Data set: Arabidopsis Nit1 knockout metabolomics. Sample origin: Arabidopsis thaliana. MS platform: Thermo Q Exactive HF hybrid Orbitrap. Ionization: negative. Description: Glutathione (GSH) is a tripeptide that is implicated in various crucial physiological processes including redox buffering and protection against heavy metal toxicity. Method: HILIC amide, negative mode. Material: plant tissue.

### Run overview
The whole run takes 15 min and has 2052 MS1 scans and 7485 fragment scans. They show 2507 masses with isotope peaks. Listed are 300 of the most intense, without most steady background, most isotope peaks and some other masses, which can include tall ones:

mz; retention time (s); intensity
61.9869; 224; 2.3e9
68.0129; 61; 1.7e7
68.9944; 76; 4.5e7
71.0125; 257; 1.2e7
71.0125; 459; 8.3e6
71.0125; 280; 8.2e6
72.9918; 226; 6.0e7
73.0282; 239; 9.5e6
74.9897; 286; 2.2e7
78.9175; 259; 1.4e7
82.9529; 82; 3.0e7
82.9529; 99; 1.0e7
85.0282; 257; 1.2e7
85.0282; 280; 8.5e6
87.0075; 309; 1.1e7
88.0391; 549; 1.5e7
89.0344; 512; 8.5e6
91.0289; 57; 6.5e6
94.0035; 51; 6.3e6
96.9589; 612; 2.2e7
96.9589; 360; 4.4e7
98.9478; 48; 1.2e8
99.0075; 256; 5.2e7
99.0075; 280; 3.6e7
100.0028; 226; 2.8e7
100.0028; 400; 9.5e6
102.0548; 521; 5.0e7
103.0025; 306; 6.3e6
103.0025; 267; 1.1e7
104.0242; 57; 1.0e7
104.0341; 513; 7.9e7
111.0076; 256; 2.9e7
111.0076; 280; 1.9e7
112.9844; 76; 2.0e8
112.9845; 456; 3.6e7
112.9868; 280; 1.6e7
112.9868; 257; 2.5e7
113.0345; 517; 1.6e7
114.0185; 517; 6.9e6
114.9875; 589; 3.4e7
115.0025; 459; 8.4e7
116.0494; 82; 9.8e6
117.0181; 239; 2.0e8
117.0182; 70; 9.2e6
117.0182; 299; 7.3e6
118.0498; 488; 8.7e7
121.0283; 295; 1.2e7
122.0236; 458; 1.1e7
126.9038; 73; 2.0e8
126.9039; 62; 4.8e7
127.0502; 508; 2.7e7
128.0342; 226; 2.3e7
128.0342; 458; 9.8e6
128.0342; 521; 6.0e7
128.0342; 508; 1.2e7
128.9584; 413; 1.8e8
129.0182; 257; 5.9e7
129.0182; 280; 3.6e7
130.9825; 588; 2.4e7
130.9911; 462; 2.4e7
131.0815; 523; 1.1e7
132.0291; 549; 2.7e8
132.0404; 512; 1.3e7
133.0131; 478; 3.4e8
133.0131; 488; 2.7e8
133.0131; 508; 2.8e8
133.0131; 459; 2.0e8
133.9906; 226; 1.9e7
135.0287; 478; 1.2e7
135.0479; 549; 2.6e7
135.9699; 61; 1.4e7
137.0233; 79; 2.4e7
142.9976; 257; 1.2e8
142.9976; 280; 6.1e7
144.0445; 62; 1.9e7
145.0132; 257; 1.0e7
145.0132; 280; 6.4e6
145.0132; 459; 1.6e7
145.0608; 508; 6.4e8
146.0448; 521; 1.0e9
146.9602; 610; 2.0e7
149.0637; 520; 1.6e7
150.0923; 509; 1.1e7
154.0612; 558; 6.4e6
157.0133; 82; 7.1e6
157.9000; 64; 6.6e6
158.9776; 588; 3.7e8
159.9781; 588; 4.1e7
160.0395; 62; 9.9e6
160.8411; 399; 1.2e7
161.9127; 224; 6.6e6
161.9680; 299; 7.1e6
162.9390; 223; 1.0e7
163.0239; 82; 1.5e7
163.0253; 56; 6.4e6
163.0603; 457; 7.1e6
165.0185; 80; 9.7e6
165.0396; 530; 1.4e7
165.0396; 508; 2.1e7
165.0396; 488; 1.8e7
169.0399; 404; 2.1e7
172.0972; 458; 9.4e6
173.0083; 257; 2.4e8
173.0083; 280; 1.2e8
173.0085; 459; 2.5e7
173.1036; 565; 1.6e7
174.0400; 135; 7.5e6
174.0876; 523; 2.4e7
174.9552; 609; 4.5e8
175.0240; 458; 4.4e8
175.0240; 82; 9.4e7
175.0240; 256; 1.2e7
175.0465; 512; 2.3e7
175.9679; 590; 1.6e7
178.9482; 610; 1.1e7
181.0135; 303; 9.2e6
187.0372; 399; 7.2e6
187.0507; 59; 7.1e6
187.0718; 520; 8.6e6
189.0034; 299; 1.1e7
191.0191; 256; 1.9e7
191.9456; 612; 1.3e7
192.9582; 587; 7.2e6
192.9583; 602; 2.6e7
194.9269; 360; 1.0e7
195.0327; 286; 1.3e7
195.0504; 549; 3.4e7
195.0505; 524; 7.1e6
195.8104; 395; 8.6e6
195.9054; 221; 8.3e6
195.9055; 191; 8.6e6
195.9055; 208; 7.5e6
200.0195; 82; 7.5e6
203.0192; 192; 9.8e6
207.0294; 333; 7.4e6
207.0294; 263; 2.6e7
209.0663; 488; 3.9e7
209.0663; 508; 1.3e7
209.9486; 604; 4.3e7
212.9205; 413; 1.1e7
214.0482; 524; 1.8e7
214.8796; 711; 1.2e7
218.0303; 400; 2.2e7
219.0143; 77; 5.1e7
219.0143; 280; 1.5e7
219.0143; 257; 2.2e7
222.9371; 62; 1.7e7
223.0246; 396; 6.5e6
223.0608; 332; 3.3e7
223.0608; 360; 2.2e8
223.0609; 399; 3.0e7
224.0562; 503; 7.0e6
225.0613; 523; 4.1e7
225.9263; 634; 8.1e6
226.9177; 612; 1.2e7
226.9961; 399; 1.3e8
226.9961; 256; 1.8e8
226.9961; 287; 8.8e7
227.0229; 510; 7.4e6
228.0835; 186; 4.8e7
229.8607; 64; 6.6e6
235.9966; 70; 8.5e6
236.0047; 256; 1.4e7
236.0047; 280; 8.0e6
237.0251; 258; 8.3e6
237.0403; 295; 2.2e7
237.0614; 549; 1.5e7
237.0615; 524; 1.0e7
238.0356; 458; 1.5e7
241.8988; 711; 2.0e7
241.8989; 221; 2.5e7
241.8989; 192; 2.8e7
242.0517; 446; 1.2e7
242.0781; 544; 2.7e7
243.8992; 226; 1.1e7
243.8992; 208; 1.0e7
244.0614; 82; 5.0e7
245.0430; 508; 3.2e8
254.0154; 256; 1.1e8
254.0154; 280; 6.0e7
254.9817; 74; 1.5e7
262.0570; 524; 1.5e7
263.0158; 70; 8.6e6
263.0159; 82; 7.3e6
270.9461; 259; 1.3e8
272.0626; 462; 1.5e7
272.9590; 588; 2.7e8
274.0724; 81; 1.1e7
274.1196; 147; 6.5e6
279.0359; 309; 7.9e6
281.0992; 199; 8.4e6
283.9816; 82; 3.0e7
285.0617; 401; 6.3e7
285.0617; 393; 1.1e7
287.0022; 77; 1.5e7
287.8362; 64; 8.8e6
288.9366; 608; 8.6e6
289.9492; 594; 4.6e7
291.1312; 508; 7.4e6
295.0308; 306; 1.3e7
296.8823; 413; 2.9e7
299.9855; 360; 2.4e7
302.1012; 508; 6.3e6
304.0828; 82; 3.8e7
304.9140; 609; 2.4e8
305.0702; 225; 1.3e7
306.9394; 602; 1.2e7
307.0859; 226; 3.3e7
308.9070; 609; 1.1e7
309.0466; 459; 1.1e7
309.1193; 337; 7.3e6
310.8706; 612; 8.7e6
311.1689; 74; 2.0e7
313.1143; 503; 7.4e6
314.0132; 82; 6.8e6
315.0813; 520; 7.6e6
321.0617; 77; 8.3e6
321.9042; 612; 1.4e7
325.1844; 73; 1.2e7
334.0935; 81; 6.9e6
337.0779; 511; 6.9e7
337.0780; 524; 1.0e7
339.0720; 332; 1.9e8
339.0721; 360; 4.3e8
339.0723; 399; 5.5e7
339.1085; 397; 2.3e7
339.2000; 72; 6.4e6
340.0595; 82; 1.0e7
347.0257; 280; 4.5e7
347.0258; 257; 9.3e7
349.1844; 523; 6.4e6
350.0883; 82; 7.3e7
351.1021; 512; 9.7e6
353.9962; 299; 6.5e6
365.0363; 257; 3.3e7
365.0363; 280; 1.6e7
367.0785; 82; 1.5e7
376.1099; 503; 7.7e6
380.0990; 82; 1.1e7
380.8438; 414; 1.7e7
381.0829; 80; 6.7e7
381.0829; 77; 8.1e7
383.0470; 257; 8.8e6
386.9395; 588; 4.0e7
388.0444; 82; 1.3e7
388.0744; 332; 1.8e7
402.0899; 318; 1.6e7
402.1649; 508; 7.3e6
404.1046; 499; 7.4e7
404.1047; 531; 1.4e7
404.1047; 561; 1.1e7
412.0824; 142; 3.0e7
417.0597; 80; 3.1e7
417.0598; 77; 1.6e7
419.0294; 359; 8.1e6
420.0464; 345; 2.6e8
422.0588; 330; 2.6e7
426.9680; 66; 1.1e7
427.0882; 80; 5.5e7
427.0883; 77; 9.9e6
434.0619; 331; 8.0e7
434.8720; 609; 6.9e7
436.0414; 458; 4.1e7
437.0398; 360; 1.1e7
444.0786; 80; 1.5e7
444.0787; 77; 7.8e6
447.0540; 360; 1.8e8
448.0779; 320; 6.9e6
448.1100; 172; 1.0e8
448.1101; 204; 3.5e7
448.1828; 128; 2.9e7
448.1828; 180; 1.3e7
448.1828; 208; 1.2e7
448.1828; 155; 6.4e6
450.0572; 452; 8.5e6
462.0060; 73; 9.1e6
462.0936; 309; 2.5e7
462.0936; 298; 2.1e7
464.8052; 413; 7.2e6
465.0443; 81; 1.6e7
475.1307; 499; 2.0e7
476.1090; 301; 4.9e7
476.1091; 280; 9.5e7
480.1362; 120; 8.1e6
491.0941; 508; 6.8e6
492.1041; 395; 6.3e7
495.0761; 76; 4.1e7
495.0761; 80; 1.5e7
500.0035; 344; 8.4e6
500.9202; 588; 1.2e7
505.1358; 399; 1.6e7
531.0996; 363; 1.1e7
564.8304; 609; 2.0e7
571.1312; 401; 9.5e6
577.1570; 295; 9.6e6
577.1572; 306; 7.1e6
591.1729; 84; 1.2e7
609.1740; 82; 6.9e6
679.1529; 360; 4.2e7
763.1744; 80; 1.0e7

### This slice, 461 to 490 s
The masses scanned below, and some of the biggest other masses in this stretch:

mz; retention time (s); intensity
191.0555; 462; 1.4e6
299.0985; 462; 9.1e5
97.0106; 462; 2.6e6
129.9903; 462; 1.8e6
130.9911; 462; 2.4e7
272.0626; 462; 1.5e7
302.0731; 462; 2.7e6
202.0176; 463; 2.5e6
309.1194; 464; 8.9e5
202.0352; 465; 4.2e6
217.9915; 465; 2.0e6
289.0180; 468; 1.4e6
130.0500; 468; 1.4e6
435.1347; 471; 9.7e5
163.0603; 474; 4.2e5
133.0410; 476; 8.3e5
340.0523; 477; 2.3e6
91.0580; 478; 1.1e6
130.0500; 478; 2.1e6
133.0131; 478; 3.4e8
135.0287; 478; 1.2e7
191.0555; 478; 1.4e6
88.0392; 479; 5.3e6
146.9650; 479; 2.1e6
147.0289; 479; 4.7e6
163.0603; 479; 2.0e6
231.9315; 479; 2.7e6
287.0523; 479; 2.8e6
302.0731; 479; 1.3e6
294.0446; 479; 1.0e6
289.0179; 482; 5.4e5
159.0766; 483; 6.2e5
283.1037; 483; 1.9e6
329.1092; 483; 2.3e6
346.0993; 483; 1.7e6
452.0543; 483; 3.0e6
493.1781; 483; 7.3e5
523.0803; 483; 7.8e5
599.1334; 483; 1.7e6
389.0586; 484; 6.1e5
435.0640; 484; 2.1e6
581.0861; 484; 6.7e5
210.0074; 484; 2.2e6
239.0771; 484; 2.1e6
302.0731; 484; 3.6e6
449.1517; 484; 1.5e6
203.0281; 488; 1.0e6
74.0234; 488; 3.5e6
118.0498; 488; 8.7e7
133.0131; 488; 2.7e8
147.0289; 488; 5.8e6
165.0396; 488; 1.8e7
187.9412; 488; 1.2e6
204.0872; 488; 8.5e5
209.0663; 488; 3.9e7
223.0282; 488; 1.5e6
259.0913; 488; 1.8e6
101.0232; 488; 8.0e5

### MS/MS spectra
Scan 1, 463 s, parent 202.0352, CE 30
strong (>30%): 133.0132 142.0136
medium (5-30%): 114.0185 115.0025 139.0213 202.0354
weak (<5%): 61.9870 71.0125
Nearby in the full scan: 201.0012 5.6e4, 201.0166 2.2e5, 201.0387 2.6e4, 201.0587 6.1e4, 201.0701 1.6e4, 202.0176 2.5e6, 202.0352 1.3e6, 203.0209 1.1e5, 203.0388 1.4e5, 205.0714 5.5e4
Best ion formula, uncertain: C7H8NO6-. A better scan would help confirm this. The spectrum may be mixed.
Peak formulas, by exact mass:
- m/z 114.0185 C4H4NO3- (loss of C3H4O3)
- m/z 115.0025 C4H3O4- (loss of C3H5NO2)
- m/z 133.0132 C4H5O5- (loss of C3H3NO)
- m/z 142.0136 C5H4NO4- (loss of C2H4O2)
- m/z 202.0354 C7H8NO6- (precursor)

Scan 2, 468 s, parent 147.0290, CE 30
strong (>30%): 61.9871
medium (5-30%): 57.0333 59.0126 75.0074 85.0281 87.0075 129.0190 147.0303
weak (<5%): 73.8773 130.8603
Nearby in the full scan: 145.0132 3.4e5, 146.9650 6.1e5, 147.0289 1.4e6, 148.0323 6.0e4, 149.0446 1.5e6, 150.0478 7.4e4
Composition C5H7O5-; not identified further. Some main peaks are unassigned, so the spectrum may be mixed.

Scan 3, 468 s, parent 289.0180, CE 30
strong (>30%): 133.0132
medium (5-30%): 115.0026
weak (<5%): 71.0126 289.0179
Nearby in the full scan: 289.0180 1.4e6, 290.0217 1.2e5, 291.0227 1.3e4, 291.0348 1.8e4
Best ion formula, uncertain: C10H9O10-.
Peak formulas, by exact mass:
- m/z 115.0026 C4H3O4-
- m/z 133.0132 C4H5O5-
- m/z 289.0179 C10H9O10- (precursor)
Possible structures for C10H10O10 [M-H]- (probability):
- O=CCC1(O)CC(=O)OC(C(=O)O)CC(=O)OOC1=O (0.10)
- 1,4,7,10,13-pentaoxacyclopentadecane-2,5,8,11,14-pentone, O=C1COC(=O)COC(=O)COC(=O)COC(=O)CO1 (0.04)
- other (0.86)

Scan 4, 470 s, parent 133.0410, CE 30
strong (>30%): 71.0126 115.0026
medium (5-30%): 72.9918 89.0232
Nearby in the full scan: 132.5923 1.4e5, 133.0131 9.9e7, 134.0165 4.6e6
Formula: undetermined. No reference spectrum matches. The spectrum may be mixed.

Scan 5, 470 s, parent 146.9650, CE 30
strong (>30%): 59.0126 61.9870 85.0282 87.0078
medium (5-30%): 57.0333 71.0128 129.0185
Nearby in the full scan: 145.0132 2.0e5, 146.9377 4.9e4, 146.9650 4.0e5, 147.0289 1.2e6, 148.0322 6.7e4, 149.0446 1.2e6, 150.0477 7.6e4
Formula: undetermined. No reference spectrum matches. The spectrum may be mixed.

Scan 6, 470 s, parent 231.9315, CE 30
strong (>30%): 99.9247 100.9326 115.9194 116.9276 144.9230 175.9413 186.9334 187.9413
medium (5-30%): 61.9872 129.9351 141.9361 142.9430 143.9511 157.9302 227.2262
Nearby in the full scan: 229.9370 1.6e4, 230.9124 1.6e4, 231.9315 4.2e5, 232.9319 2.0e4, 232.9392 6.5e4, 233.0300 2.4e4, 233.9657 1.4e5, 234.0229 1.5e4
Likely inorganic or metal-containing ion.

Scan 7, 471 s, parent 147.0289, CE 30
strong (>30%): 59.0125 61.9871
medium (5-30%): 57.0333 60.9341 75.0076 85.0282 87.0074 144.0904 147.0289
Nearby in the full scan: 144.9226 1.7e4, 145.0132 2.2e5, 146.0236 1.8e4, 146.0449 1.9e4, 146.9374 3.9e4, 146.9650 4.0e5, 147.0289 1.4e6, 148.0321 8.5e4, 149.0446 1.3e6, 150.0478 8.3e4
Composition C5H7O5-; not identified further.
Peak formulas, by exact mass:
- m/z 57.0333 C3H5O- (loss of C2H2O4)
- m/z 59.0125 C2H3O2- (loss of C3H4O3)
- m/z 75.0076 C2H3O3- (loss of C3H4O2)
- m/z 85.0282 C4H5O2- (loss of CH2O3)
- m/z 87.0074 C3H3O3- (loss of C2H4O2)
- m/z 147.0289 C5H7O5- (precursor)

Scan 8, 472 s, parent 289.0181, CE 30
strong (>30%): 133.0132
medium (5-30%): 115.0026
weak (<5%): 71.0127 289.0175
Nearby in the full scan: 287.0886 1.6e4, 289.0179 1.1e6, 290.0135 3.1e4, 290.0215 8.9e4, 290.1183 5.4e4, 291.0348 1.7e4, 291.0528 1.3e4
Best ion formula, uncertain: C10H9O10-.
Peak formulas, by exact mass:
- m/z 115.0026 C4H3O4-
- m/z 133.0132 C4H5O5-
- m/z 289.0175 C10H9O10- (precursor)
Possible structures for C10H10O10 [M-H]- (probability):
- O=CCC1(O)CC(=O)OC(C(=O)O)CC(=O)OOC1=O (0.10)
- 1,4,7,10,13-pentaoxacyclopentadecane-2,5,8,11,14-pentone, O=C1COC(=O)COC(=O)COC(=O)COC(=O)CO1 (0.04)
- other (0.86)

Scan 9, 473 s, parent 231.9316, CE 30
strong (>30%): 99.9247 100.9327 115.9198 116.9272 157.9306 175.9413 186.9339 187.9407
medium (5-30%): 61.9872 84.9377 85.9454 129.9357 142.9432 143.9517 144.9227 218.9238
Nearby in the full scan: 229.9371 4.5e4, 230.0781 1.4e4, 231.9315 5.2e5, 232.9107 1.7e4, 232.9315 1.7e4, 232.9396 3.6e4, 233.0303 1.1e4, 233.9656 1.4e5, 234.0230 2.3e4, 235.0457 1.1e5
Likely inorganic or metal-containing ion.

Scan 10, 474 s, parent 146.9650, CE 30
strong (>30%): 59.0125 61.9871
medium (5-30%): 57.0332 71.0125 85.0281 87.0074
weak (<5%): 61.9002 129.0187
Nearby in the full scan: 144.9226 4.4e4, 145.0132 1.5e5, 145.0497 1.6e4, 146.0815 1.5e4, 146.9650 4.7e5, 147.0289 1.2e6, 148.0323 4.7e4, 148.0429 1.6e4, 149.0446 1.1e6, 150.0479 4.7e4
Formula: undetermined. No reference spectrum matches. The spectrum may be mixed.

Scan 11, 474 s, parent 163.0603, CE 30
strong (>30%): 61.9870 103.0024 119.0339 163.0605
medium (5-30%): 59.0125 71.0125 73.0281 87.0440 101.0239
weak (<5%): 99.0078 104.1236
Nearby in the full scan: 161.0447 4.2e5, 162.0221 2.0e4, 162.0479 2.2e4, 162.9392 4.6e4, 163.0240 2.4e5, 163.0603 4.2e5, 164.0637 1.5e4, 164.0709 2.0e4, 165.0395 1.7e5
Best ion formula, uncertain: C6H11O5-.
Peak formulas, by exact mass:
- m/z 59.0125 C2H3O2-
- m/z 71.0125 C3H3O2- (loss of C3H8O3)
- m/z 73.0281 C3H5O2- (loss of C3H6O3)
- m/z 87.0440 C4H7O2- (loss of C2H4O3)
- m/z 101.0239 C4H5O3- (loss of C2H6O2)
- m/z 103.0024 C3H3O4- (loss of C3H8O)
- m/z 119.0339 C4H7O4- (loss of C2H4O)
- m/z 163.0605 C6H11O5- (precursor)

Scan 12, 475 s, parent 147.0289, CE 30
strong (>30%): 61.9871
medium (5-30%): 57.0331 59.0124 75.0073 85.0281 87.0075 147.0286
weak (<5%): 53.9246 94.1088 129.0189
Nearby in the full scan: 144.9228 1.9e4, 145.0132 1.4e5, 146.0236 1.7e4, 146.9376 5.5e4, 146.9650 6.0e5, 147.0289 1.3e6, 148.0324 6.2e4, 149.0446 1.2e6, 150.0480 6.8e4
Composition C5H7O5-; not identified further. Some main peaks are unassigned, so the spectrum may be mixed.

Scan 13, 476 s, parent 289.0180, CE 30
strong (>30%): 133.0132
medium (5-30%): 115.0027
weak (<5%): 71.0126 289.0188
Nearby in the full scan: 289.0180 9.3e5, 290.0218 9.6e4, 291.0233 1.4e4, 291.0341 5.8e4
Best ion formula, uncertain: C10H9O10-.
Peak formulas, by exact mass:
- m/z 115.0027 C4H3O4-
- m/z 133.0132 C4H5O5-
- m/z 289.0188 C10H9O10- (precursor)
Possible structures for C10H10O10 [M-H]- (probability):
- O=CCC1(O)CC(=O)OC(C(=O)O)CC(=O)OOC1=O (0.10)
- 1,4,7,10,13-pentaoxacyclopentadecane-2,5,8,11,14-pentone, O=C1COC(=O)COC(=O)COC(=O)COC(=O)CO1 (0.04)
- other (0.86)

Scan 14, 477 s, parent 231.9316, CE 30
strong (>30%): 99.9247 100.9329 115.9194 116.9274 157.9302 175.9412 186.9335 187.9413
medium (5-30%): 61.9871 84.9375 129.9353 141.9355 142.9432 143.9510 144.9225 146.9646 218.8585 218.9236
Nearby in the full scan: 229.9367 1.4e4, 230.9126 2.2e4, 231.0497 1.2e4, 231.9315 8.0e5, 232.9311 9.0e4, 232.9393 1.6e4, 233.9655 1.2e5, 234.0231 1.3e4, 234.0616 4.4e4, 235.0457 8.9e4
Likely inorganic or metal-containing ion.

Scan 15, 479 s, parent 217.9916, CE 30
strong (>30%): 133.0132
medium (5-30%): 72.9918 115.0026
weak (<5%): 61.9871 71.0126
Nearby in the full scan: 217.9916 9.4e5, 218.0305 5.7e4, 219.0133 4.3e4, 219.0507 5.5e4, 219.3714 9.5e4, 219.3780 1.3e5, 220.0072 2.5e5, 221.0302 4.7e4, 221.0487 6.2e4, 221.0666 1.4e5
By mass alone: 115.0026 C4H3O4-, 72.9918 C2HO3-. Formula: undetermined. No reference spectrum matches.

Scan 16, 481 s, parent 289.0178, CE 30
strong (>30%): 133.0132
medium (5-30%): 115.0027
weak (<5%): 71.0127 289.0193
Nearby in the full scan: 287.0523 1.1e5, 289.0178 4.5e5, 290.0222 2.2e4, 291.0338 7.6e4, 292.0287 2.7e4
Best ion formula, uncertain: C10H9O10-.
Peak formulas, by exact mass:
- m/z 115.0027 C4H3O4-
- m/z 133.0132 C4H5O5-
- m/z 289.0193 C10H9O10- (precursor)
Possible structures for C10H10O10 [M-H]- (probability):
- O=CCC1(O)CC(=O)OC(C(=O)O)CC(=O)OOC1=O (0.10)
- 1,4,7,10,13-pentaoxacyclopentadecane-2,5,8,11,14-pentone, O=C1COC(=O)COC(=O)COC(=O)COC(=O)CO1 (0.04)
- other (0.86)

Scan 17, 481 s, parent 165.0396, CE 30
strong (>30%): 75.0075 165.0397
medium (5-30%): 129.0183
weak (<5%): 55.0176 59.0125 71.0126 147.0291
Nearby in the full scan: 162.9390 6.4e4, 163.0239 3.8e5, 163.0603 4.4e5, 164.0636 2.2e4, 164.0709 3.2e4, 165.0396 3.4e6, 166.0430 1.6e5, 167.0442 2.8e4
[M-H]- of C5H10O6, probably Xylonic acid, O=C(O)C(O)C(O)C(O)CO.
Peak formulas, by exact mass:
- m/z 55.0176 C3H3O-
- m/z 75.0075 C2H3O3- (loss of C3H6O3)
- m/z 129.0183 C5H5O4- (loss of 2 H2O)
- m/z 147.0291 C5H7O5- (loss of H2O)
- m/z 165.0397 C5H9O6- (precursor)
Possible structures for C5H10O6 [M-H]- (probability):
- Xylonic acid, O=C(O)C(O)C(O)C(O)CO (0.78)
- other (0.22)

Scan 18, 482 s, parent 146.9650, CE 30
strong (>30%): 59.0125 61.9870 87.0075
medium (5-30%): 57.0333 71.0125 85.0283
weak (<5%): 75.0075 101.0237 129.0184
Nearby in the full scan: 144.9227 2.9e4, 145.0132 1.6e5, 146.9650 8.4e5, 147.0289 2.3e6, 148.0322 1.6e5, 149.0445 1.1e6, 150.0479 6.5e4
Formula: undetermined. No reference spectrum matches. The spectrum may be mixed.

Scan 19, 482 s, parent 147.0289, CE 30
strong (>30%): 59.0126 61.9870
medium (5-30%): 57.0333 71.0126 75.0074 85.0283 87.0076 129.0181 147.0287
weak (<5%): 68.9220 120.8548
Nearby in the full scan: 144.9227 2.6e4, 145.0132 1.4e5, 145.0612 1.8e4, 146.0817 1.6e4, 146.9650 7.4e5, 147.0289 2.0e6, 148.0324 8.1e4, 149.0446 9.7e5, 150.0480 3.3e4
Composition C5H7O5-; not identified further. Some main peaks are unassigned, so the spectrum may be mixed.

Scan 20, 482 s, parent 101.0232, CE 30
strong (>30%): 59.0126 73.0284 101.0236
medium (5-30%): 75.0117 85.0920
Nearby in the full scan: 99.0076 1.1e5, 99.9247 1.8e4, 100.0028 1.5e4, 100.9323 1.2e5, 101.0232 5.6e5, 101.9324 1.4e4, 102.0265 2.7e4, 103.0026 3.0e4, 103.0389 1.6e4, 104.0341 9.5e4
Best ion formula, uncertain: C4H5O3-.
Peak formulas, by exact mass:
- m/z 59.0126 C2H3O2- (loss of C2H2O)
- m/z 73.0284 C3H5O2- (loss of CO)
- m/z 101.0236 C4H5O3- (precursor)

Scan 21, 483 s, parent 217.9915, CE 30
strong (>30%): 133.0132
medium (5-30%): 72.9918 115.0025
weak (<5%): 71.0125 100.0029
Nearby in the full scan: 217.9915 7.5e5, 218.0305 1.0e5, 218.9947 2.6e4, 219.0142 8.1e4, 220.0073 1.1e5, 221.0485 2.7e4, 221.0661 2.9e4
By mass alone: 115.0025 C4H3O4-, 72.9918 C2HO3-. Formula: undetermined. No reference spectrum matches.

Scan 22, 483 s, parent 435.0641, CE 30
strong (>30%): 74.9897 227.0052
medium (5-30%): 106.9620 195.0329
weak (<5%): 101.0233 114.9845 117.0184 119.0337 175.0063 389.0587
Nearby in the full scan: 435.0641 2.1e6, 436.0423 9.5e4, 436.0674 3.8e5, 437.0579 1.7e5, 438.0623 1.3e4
Composition C13H23O12S2-; not identified further. Likely class: Organooxygen compounds.
Peak formulas, by exact mass:
- m/z 74.9897 C2H3OS-
- m/z 106.9620 C2H3OS2-
- m/z 119.0337 C4H7O4-

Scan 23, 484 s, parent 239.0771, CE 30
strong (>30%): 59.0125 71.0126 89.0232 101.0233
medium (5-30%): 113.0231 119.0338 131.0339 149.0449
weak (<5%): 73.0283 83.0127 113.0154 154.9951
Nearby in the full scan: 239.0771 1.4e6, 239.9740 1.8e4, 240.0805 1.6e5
Composition C8H15O8-; not identified further.
Peak formulas, by exact mass:
- m/z 59.0125 C2H3O2-
- m/z 71.0126 C3H3O2-
- m/z 89.0232 C3H5O3-
- m/z 101.0233 C4H5O3-
- m/z 113.0231 C5H5O3-
- m/z 119.0338 C4H7O4-
- m/z 131.0339 C5H7O4-
- m/z 149.0449 C5H9O5- (loss of C3H6O3)

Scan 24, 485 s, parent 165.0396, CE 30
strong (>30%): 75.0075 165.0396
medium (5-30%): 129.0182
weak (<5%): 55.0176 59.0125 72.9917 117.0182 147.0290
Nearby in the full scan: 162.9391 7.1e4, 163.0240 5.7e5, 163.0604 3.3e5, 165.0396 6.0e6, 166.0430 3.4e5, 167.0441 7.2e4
[M-H]- of C5H10O6, probably Xylonic acid, O=C(O)C(O)C(O)C(O)CO.
Peak formulas, by exact mass:
- m/z 55.0176 C3H3O-
- m/z 75.0075 C2H3O3- (loss of C3H6O3)
- m/z 129.0182 C5H5O4- (loss of 2 H2O)
- m/z 165.0396 C5H9O6- (precursor)
Possible structures for C5H10O6 [M-H]- (probability):
- Xylonic acid, O=C(O)C(O)C(O)C(O)CO (0.78)
- other (0.22)

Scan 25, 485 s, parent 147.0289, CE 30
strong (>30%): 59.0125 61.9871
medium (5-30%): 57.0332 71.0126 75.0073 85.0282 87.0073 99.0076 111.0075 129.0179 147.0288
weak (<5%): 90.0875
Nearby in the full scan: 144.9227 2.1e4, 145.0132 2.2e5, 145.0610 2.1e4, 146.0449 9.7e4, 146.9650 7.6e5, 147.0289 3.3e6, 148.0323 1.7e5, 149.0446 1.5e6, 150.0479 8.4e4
Composition C5H7O5-; not identified further.
Peak formulas, by exact mass:
- m/z 57.0332 C3H5O- (loss of C2H2O4)
- m/z 59.0125 C2H3O2- (loss of C3H4O3)
- m/z 71.0126 C3H3O2- (loss of C2H4O3)
- m/z 75.0073 C2H3O3- (loss of C3H4O2)
- m/z 85.0282 C4H5O2- (loss of CH2O3)
- m/z 87.0073 C3H3O3- (loss of C2H4O2)
- m/z 99.0076 C4H3O3- (loss of CH4O2)
- m/z 111.0075 C5H3O3- (loss of 2 H2O)
- m/z 129.0179 C5H5O4- (loss of H2O)
- m/z 147.0288 C5H7O5- (precursor)

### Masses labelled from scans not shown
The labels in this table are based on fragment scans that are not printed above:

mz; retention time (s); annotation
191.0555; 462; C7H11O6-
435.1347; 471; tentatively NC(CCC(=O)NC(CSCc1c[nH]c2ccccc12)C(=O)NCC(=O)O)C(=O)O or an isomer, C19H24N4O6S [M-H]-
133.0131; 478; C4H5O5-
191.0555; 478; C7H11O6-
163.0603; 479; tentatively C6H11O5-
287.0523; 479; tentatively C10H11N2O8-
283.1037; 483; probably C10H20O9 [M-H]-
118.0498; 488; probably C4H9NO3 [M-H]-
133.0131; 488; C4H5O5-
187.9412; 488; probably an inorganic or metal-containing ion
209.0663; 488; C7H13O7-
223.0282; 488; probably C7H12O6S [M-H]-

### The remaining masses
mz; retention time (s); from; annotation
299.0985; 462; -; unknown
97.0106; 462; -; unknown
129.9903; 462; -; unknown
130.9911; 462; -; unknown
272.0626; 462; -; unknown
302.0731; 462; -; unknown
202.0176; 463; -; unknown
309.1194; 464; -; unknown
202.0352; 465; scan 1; tentatively C7H8NO6- (the spectrum may be mixed)
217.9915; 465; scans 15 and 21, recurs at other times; unknown (perhaps background, or a peak's tail)
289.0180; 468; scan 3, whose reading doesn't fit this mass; unknown
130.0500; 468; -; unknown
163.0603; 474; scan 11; tentatively C6H11O5-
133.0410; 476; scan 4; unknown
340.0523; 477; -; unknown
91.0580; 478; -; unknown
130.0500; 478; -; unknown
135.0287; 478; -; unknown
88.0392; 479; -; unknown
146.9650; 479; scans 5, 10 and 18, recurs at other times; unknown (perhaps background, or a peak's tail)
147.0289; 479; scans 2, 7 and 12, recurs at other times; probably C5H7O5- (the spectrum may be mixed) (perhaps background, or a peak's tail)
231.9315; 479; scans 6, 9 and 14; probably an inorganic or metal-containing ion
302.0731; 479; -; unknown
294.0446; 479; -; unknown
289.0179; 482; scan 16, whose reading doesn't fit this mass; unknown
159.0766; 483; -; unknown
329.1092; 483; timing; probably [M+HCOO]- of the molecule that gives 283.1037 (C10H20O9)
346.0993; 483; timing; probably [M+NO3]- of the molecule that gives 283.1037 (C10H20O9)
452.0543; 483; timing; probably [M+NO3]- of the molecule that gives 435.0640 (C12H22O10S2)
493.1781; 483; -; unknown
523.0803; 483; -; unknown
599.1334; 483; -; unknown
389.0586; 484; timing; probably [M-H]- of the molecule that gives 435.0640 (C12H22O10S2)
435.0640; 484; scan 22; C13H23O12S2-, which with 389.0586 and 452.0543 fits [M+HCOO]- of C12H22O10S2
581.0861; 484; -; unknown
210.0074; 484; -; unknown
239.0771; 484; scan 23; C8H15O8-
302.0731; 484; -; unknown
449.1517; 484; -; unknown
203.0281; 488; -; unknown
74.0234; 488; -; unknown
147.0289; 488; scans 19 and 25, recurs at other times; probably C5H7O5- (the spectrum may be mixed) (perhaps background, or a peak's tail)
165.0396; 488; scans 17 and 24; likely Xylonic acid, C5H10O6 [M-H]-
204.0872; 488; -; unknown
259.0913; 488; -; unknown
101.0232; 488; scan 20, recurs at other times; tentatively C4H5O3- (perhaps background, or a peak's tail)

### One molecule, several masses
- At 483 s, 3 masses probably come from one molecule, C10H20O9: 283.1037 [M-H]-, 329.1092 [M+HCOO]- and 346.0993 [M+NO3]-.
- At 484 s, 3 masses probably come from one molecule, C12H22O10S2: 435.0640 [M+HCOO]-, 389.0586 [M-H]- and 452.0543 [M+NO3]-.